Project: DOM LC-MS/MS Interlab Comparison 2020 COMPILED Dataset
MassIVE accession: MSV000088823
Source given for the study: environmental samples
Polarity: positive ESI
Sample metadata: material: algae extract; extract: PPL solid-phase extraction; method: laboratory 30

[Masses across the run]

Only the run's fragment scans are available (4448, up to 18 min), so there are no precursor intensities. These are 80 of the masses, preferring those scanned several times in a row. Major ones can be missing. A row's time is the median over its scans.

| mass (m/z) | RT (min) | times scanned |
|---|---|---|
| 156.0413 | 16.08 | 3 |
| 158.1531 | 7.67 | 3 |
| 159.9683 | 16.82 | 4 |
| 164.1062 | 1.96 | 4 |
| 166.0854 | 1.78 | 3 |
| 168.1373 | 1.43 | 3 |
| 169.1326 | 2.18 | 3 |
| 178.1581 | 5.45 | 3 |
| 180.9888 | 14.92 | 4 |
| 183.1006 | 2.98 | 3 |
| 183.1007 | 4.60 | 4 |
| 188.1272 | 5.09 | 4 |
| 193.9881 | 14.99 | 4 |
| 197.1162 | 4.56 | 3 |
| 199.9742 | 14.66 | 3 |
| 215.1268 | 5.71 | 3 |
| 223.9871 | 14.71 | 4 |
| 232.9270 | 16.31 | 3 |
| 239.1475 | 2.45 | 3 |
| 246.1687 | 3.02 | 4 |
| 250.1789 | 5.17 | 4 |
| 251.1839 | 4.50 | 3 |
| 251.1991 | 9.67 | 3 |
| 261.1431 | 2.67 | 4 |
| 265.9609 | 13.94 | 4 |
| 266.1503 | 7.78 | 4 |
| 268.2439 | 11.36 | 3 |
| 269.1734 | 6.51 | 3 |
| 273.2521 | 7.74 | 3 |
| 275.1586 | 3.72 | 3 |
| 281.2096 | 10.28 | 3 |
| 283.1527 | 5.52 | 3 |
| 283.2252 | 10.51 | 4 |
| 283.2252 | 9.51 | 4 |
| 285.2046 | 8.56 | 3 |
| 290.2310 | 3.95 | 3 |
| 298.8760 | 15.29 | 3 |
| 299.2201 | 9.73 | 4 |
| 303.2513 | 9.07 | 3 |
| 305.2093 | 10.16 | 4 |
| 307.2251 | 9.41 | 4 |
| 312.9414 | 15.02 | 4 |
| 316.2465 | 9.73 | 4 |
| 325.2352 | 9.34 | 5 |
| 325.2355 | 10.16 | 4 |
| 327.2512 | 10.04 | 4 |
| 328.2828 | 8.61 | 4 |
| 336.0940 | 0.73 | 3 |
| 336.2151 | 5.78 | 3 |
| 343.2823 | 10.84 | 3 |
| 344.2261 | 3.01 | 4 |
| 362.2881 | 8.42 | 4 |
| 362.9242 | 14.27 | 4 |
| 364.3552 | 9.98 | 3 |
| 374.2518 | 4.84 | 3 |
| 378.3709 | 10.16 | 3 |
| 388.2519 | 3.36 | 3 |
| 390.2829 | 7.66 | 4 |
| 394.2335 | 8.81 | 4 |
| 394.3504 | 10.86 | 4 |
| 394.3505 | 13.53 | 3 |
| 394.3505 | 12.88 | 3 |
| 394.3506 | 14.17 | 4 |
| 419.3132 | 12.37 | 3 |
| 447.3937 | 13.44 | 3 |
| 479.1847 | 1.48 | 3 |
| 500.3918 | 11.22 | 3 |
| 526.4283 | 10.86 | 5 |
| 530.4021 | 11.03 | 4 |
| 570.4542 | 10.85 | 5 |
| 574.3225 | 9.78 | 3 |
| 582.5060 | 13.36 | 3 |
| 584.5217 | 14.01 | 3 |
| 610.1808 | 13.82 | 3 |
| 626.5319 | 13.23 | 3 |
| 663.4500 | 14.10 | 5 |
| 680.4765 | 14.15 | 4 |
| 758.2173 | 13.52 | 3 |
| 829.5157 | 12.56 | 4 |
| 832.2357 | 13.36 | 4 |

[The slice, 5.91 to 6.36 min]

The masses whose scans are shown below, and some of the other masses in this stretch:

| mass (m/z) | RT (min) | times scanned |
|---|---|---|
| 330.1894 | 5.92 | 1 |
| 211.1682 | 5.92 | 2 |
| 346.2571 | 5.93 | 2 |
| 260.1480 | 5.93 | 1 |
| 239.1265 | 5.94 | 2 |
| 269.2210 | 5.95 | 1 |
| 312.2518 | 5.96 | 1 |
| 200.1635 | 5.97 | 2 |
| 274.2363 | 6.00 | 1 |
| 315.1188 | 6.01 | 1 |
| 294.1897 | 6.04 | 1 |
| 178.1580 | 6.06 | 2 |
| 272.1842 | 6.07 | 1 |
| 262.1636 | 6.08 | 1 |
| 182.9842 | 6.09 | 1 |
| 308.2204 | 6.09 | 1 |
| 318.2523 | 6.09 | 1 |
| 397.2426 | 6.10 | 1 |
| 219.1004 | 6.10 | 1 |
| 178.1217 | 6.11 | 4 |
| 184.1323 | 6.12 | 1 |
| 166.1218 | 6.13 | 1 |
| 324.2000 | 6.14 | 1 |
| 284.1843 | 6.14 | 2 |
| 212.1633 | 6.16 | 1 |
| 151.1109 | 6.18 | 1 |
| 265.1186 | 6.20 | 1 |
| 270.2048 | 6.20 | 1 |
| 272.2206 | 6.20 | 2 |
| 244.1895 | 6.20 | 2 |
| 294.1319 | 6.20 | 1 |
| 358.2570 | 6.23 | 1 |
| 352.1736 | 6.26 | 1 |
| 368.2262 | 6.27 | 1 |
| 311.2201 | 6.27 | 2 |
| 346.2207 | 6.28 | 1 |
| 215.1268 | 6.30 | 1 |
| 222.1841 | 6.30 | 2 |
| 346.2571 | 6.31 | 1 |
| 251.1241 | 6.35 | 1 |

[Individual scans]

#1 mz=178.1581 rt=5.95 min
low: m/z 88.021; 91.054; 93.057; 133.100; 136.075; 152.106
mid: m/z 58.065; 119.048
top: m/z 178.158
Tentative composition C12H20N+.

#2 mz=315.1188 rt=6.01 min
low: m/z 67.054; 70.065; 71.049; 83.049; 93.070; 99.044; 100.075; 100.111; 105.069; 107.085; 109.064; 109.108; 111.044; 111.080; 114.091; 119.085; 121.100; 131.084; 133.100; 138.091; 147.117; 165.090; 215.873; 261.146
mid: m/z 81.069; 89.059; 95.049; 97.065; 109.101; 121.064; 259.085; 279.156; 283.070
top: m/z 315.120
Fragments with one fitting formula: 165.090 C10H13O2+, 138.091 C8H12NO+, 133.100 C10H13+, 121.100 C9H13+, 121.064 C8H9O+, 119.085 C9H11+, 114.091 C6H12NO+, 111.080 C7H11O+, 111.044 C6H7O2+, 109.101 C8H13+, 109.064 C7H9O+, 107.085 C8H11+, 105.069 C8H9+, 100.075 C5H10NO+, 99.044 C5H7O2+, 97.065 C6H9O+, 95.049 C6H7O+, 93.070 C7H9+, 89.059 C4H9O2+, 83.049 C5H7O+, 81.069 C6H9+, 71.049 C4H7O+, 70.065 C4H8N+, 67.054 C5H7+. No confident formula. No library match.

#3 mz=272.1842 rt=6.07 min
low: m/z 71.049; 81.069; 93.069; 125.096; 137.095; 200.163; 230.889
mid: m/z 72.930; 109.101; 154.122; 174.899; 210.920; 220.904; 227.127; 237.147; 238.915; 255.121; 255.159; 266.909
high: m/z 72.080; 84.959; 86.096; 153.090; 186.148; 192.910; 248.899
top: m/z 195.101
Tentative composition C14H26NO4+.
Peak assignments:
  109.101: C8H13+ loss of C6H13NO4
  153.090: C9H13O2+ loss of C5H13NO2
  154.122: C9H16NO+ loss of C5H10O3
  186.148: C10H20NO2+ loss of C4H6O2
  195.101: C11H15O3+
  227.127: C12H19O4+ loss of C2H7N
  237.147: C14H21O3+ loss of H2O + NH3

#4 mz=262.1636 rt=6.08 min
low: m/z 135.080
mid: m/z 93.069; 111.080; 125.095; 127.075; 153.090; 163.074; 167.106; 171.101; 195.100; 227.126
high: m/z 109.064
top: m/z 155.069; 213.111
C12H24NO5+; most likely C12H20O5 as [M+NH4]+. No structure assigned.
Peak assignments:
  93.069: C7H9+
  109.064: C7H9O+
  111.080: C7H11O+ loss of C5H13NO4
  125.095: C8H13O+ loss of C4H11NO4
  127.075: C7H11O2+ loss of C5H13NO3
  153.090: C9H13O2+
  163.074: C10H11O2+
  167.106: C10H15O2+
  171.101: C9H15O3+ loss of C3H9NO2
  195.100: C11H15O3+
  213.111: C11H17O4+
  227.126: C12H19O4+ loss of H2O + NH3

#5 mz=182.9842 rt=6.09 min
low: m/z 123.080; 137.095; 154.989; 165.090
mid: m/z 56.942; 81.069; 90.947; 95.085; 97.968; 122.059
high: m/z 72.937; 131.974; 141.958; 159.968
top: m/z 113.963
Likely inorganic or metal-containing ion.

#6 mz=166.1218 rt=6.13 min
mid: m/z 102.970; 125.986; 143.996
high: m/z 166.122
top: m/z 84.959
Tentative composition C10H16NO+. Some main peaks are unassigned, so the spectrum may be mixed.

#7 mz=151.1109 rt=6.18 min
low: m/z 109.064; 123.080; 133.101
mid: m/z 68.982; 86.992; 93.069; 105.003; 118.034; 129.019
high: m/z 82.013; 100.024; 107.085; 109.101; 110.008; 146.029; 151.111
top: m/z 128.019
Composition C10H15O+; not identified further. Some main peaks are unassigned, so the spectrum may be mixed.

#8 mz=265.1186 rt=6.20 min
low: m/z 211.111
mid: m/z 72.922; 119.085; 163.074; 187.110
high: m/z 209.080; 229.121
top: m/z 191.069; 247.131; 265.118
Composition C13H22KO3+; not identified further. Another ion of the same compound would help confirm this. Some main peaks are unassigned, so the spectrum may be mixed.

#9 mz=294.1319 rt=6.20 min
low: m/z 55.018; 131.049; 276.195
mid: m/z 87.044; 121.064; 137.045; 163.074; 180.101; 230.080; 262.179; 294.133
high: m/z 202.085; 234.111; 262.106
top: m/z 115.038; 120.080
[M+H]+ of C15H19NO5, probably COC(=O)CCC(=O)NC(Cc1ccccc1)C(=O)OC.
Candidates for C15H19NO5 [M+H]+, with the chance of each:
  COC(=O)CCC(=O)NC(Cc1ccccc1)C(=O)OC (0.74)
  other (0.26)
Peak assignments:
  87.044: C4H7O2+ (*CCC(=O)OC)
  115.038: C5H7O3+ (*C(=O)CCC(=O)OC)
  120.080: C8H10N+ phenylalanine immonium
  121.064: C8H9O+ loss of C7H11NO4
  163.074: C10H11O2+ (*C(Cc1ccccc1)C(=O)OC)
  180.101: C10H14NO2+ (*NC(Cc1ccccc1)C(=O)OC)
  202.085: C12H12NO2+ loss of C3H8O3
  230.080: C13H12NO3+
  234.111: C13H16NO3+ loss of C2H4O2
  262.106: C14H16NO4+ loss of CH4O
  294.133: C15H20NO5+ (precursor)

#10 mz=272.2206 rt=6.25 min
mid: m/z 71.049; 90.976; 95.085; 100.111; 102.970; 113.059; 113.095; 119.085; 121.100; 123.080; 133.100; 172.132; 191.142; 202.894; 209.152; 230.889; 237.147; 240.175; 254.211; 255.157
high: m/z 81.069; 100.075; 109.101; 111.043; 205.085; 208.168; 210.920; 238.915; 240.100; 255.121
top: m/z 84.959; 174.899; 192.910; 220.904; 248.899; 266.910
Tentative composition C15H30NO3+. A better scan would help confirm this. Some main peaks are unassigned, so the spectrum may be mixed.

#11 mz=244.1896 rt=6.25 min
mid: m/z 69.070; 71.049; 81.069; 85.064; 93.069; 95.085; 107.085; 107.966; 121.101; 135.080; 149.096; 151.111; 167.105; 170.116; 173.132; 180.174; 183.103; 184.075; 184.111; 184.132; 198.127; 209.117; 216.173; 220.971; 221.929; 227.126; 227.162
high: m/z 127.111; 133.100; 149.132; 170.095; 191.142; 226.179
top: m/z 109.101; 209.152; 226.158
Tentative composition C13H26NO3+.
Peak assignments:
  69.070: C5H9+ loss of C8H17NO3
  71.049: C4H7O+ loss of C9H19NO2
  81.069: C6H9+ loss of C7H17NO3
  85.064: C5H9O+ loss of C8H17NO2
  93.069: C7H9+
  95.085: C7H11+ loss of C6H15NO3
  107.085: C8H11+
  109.101: C8H13+ loss of C5H13NO3
  121.101: C9H13+
  127.111: C8H15O+ loss of C5H11NO2
  133.100: C10H13+
  149.096: C10H13O+
  149.132: C11H17+
  151.111: C10H15O+
  167.105: C10H15O2+
  170.116: C9H16NO2+ loss of C4H10O
  173.132: C13H17+
  180.174: C12H22N+ loss of CH2O2 + H2O
  184.132: C10H18NO2+ loss of C3H8O
  191.142: C13H19O+ loss of 2 H2O + NH3
  209.152: C13H21O2+ loss of H2O + NH3
  226.179: C13H24NO2+ loss of H2O

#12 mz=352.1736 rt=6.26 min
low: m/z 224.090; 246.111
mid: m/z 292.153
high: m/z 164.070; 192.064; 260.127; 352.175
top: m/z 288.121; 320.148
C18H26NO6+; most likely C18H25NO6 as [M+H]+. No structure assigned.
Peak assignments:
  164.070: C9H10NO2+ loss of C9H16O4
  192.064: C10H10NO3+ loss of C8H16O3
  260.127: C15H18NO3+ loss of C3H8O3
  288.121: C16H18NO4+
  292.153: C16H22NO4+ loss of C2H4O2
  320.148: C17H22NO5+ loss of CH4O
  352.175: C18H26NO6+ (precursor)

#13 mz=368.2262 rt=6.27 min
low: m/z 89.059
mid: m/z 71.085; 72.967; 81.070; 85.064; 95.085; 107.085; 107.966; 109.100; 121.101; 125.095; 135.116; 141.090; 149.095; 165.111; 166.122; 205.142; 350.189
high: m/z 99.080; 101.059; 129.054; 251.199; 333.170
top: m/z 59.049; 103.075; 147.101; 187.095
Formula candidates: C16H34NO8+, score 0.57. The first would be C16H30O8 as [M+NH4]+. If C16H34NO8+: peaks explained: 205.142 C10H21O4+, 187.095 C9H15O4+, 166.122 C10H16NO+, 165.111 C7H17O4+, 149.095 C10H13O+, 147.101 C7H15O3+, 141.090 C8H13O2+, 135.116 C10H15+, 129.054 C6H9O3+, 125.095 C8H13O+, 121.101 C9H13+, 109.100 C8H13+, 107.085 C8H11+, 103.075 C5H11O2+, 101.059 C5H9O2+, 99.080 C6H11O+, 95.085 C7H11+, 85.064 C5H9O+, 81.070 C6H9+, 71.085 C5H11+, 59.049 C3H7O+. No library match.

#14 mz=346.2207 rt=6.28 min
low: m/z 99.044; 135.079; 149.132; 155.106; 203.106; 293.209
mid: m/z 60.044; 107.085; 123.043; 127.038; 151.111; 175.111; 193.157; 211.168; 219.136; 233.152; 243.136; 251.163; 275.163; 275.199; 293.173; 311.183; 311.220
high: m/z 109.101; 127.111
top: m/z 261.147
C17H32NO6+; most likely C17H28O6 as [M+NH4]+. No structure assigned.
Peak assignments:
  107.085: C8H11+
  109.101: C8H13+
  123.043: C7H7O2+
  127.038: C6H7O3+
  127.111: C8H15O+
  151.111: C10H15O+ loss of C7H17NO5
  175.111: C12H15O+
  193.157: C13H21O+ loss of C4H11NO5
  211.168: C13H23O2+ loss of C4H9NO4
  219.136: C14H19O2+
  233.152: C15H21O2+
  243.136: C16H19O2+
  251.163: C15H23O3+
  261.147: C16H21O3+
  275.163: C17H23O3+
  293.173: C17H25O4+ loss of 2 H2O + NH3
  311.183: C17H27O5+ loss of H2O + NH3

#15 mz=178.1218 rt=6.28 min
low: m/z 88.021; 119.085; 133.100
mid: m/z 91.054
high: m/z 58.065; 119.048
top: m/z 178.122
Composition C11H16NO+; not identified further.
Candidates for C11H16NO [M]+, with the chance of each:
  (3-formylphenyl)methyl-trimethylazanium, C[N+](C)(C)Cc1cccc(C=O)c1 (0.09)
  (2-formylphenyl)methyl-trimethylazanium, C[N+](C)(C)Cc1ccccc1C=O (0.09)
  trimethyl(phenacyl)azanium, C[N+](C)(C)CC(=O)c1ccccc1 (0.09)
  (4-formylphenyl)methyl-trimethylazanium, C[N+](C)(C)Cc1ccc(C=O)cc1 (0.04)
  other (0.69)
Peak assignments:
  58.065: C3H8N+ loss of C8H8O
  91.054: C7H7+ loss of C4H9NO
  119.048: C8H7O+ loss of C3H9N
  133.100: C10H13+ loss of CH3NO
  178.122: C11H16NO+ (precursor)

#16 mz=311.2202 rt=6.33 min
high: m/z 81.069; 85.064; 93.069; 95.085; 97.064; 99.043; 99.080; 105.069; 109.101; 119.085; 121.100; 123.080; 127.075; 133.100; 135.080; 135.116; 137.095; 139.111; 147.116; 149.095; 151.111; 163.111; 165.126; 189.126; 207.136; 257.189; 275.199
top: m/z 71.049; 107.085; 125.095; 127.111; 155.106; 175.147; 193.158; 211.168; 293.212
Composition C18H31O4+; not identified further.
Peak assignments:
  71.049: C4H7O+
  81.069: C6H9+
  85.064: C5H9O+
  93.069: C7H9+
  95.085: C7H11+
  97.064: C6H9O+
  99.043: C5H7O2+
  99.080: C6H11O+
  105.069: C8H9+
  107.085: C8H11+
  109.101: C8H13+
  119.085: C9H11+ loss of C9H20O4
  121.100: C9H13+ loss of C9H18O4
  123.080: C8H11O+ loss of C10H20O3
  125.095: C8H13O+ loss of C10H18O3
  127.075: C7H11O2+ loss of C11H20O2
  127.111: C8H15O+ loss of C10H16O3
  133.100: C10H13+ loss of C8H18O4
  135.080: C9H11O+ loss of C9H20O3
  135.116: C10H15+ loss of C8H16O4
  137.095: C9H13O+ loss of C9H18O3
  139.111: C9H15O+ loss of C9H16O3
  147.116: C11H15+ loss of C7H16O4
  149.095: C10H13O+ loss of C8H18O3
  151.111: C10H15O+ loss of C8H16O3
  155.106: C9H15O2+ loss of C9H16O2
  163.111: C11H15O+ loss of C7H16O3
  165.126: C11H17O+ loss of C7H14O3
  175.147: C13H19+ loss of C5H12O4
  193.158: C13H21O+ loss of C5H10O3
  207.136: C13H19O2+ loss of C5H12O2
  211.168: C13H23O2+ loss of C5H8O2
  257.189: C18H25O+ loss of 3 H2O
  275.199: C18H27O2+ loss of 2 H2O

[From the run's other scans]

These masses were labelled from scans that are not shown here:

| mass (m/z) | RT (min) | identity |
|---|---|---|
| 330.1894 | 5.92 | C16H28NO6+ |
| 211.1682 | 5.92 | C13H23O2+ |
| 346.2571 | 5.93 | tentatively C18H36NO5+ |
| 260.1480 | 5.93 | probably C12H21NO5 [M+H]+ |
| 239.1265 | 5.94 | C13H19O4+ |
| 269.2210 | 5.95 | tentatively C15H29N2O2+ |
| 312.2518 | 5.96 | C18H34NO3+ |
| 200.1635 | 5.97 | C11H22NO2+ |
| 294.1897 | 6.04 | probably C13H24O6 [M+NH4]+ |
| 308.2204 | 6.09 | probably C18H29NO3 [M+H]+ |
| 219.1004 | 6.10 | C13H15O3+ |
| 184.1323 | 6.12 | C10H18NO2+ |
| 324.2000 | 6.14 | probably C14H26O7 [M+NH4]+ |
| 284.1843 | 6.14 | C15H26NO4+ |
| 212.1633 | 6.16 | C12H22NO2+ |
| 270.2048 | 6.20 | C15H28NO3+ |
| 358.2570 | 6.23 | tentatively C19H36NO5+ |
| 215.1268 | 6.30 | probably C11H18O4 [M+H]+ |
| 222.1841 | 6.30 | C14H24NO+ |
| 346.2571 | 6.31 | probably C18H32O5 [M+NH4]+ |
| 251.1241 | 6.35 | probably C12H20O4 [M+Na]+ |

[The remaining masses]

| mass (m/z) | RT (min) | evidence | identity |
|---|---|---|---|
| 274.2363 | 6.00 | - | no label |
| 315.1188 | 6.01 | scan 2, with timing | probably [M+K]+ of the molecule that gives 294.1897 (C13H24O6) |
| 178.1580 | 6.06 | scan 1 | tentatively C12H20N+ |
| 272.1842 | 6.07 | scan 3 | tentatively C14H26NO4+ |
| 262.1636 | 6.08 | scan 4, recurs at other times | probably C12H20O5 [M+NH4]+ (perhaps background, or a peak's tail) |
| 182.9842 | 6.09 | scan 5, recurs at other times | probably an inorganic or metal-containing ion (perhaps background, or a peak's tail) |
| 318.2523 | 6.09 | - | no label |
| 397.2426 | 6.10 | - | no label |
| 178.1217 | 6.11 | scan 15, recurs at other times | C11H16NO+ (perhaps background, or a peak's tail) |
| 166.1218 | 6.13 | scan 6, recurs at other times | tentatively C10H16NO+ (the spectrum may be mixed) (perhaps background, or a peak's tail) |
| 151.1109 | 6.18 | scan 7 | probably C10H15O+ (the spectrum may be mixed) |
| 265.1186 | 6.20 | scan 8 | probably C13H22KO3+ (the spectrum may be mixed) |
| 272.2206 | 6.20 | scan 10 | tentatively C15H30NO3+ (the spectrum may be mixed) |
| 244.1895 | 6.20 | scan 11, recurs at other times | tentatively C13H26NO3+ (perhaps background, or a peak's tail) |
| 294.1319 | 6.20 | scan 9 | likely COC(=O)CCC(=O)NC(Cc1ccccc1)C(=O)OC, C15H19NO5 [M+H]+ |
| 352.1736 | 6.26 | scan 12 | probably C18H25NO6 [M+H]+ |
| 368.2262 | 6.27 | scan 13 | no label |
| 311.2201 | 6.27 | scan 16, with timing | probably [M+H-H2O]+ of the molecule that gives 346.2571 (C18H32O5) |
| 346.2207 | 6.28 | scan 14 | probably C17H28O6 [M+NH4]+ |

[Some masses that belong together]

- At 6.04 min, 2 masses probably come from one molecule, C13H24O6: 294.1897 [M+NH4]+ and 315.1188 [M+K]+.
- At 6.31 min, 2 masses probably come from one molecule, C18H32O5: 346.2571 [M+NH4]+ and 311.2201 [M+H-H2O]+.